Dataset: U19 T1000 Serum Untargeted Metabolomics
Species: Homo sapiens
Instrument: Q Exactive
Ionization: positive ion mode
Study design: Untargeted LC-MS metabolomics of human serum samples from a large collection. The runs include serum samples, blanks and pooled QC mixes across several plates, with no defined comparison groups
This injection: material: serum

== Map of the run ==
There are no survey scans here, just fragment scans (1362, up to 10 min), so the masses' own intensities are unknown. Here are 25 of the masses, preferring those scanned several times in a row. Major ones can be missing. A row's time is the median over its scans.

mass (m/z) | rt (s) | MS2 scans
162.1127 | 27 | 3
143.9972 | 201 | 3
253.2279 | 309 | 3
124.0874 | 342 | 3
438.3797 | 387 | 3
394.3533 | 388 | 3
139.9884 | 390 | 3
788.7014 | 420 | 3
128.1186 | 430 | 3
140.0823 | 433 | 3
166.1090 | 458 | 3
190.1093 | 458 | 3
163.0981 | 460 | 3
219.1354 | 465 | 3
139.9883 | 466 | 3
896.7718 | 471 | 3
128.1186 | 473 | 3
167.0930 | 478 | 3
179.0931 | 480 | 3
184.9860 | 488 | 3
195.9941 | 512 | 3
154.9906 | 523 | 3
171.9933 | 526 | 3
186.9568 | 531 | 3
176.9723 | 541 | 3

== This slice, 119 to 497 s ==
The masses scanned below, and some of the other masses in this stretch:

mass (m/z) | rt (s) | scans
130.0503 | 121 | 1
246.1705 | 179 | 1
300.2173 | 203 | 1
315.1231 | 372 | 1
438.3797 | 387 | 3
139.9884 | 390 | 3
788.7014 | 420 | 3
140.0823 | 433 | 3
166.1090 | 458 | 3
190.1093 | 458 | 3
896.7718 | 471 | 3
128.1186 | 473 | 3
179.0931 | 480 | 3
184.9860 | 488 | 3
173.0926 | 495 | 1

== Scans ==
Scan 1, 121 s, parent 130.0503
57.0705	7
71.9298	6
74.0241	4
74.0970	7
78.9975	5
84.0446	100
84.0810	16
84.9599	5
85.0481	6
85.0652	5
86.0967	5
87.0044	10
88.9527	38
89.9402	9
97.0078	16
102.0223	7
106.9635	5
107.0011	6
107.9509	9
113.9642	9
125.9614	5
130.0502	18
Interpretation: The ion is C5H8NO3+. Possibly formed in the source. (p = 0.93).
Annotated peaks: 130.0502: precursor | 84.0446: C4H6NO+ loss of CH2O2 | 74.0241: C2H4NO2+ loss of C3H4O

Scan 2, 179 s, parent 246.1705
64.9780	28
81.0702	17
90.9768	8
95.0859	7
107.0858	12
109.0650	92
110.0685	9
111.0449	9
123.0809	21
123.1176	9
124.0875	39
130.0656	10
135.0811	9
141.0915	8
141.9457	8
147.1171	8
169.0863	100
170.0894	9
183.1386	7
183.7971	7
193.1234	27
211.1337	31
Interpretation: Likely formula C12H20O4 ([M+NH4]+, ion C12H24NO4+). (p = 0.93).
Annotated peaks: 211.1337: C12H19O3+ loss of H2O + NH3 | 193.1234: C12H17O2+ loss of 2 H2O + NH3 | 183.1386: C11H19O2+ loss of CH5NO2 | 169.0863: C9H13O3+ | 147.1171: C11H15+ | 141.0915: C8H13O2+ | 135.0811: C9H11O+ | 123.1176: C9H15+ | 123.0809: C8H11O+ | 111.0449: C6H7O2+ | 109.0650: C7H9O+ | 107.0858: C8H11+ | 95.0859: C7H11+ | 81.0702: C6H9+

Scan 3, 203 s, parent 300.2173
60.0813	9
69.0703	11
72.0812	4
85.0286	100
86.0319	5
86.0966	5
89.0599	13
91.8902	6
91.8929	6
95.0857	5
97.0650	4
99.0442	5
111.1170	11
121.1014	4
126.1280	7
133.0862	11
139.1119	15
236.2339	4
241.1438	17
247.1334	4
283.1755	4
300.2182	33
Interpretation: Level 3: CAR 9:1 | C16H29NO4 | [M+H]+. The chain is known only by its carbons and double bonds.
Annotated peaks: 300.2182: precursor | 241.1438: C13H21O4+ loss of C3H9N | 139.1119: C9H15O+ | 126.1280: C8H16N+ | 121.1014: C9H13+ | 111.1170: C8H15+ | 99.0442: C5H7O2+ | 97.0650: C6H9O+ | 95.0857: C7H11+ | 86.0966: C5H12N+ | 85.0286: C4H5O2+ | 72.0812: C4H10N+ | 69.0703: C5H9+ | 60.0813: C3H10N+

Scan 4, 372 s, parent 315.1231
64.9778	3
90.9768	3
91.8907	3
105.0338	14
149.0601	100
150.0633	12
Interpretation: The ion is C18H19O5+. Possibly formed in the source. (p = 0.90).
Annotated peaks: 149.0601: C9H9O2+ | 105.0338: C7H5O+

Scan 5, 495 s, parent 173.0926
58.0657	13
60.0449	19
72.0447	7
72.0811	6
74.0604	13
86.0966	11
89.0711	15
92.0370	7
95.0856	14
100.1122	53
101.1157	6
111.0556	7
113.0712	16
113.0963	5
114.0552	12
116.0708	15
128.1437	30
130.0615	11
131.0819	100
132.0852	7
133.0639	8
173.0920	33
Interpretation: The ion is C7H13N2O3+. (p = 0.98).
Annotated peaks: 173.0920: precursor | 131.0819: C5H11N2O2+ loss of C2H2O | 116.0708: C5H10NO2+ loss of C2H3NO | 114.0552: C5H8NO2+ loss of C2H5NO | 113.0712: C5H9N2O+ loss of C2H4O2 | 111.0556: C5H7N2O+ loss of C2H6O2 | 89.0711: C3H9N2O+ loss of C4H4O2 | 86.0966: C5H12N+ loss of C2HNO3 | 74.0604: C3H8NO+ loss of C4H5NO2 | 72.0811: C4H10N+ | 72.0447: C3H6NO+ | 60.0449: C2H6NO+ | 58.0657: C3H8N+

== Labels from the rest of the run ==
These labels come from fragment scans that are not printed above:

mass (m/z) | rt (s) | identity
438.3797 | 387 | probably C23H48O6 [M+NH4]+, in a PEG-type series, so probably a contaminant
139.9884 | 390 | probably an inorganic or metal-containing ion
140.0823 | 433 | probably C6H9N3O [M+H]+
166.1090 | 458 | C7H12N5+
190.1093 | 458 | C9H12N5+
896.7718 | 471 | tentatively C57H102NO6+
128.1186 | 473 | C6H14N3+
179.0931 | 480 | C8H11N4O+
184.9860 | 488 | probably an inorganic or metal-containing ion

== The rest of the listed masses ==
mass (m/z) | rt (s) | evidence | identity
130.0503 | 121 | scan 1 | C5H8NO3+
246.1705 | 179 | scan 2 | probably C12H20O4 [M+NH4]+
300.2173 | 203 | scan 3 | CAR 9:1, C16H29NO4 [M+H]+
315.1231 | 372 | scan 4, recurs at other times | probably C18H19O5+ (perhaps background, or a peak's tail)
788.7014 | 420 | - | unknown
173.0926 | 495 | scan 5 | C7H13N2O3+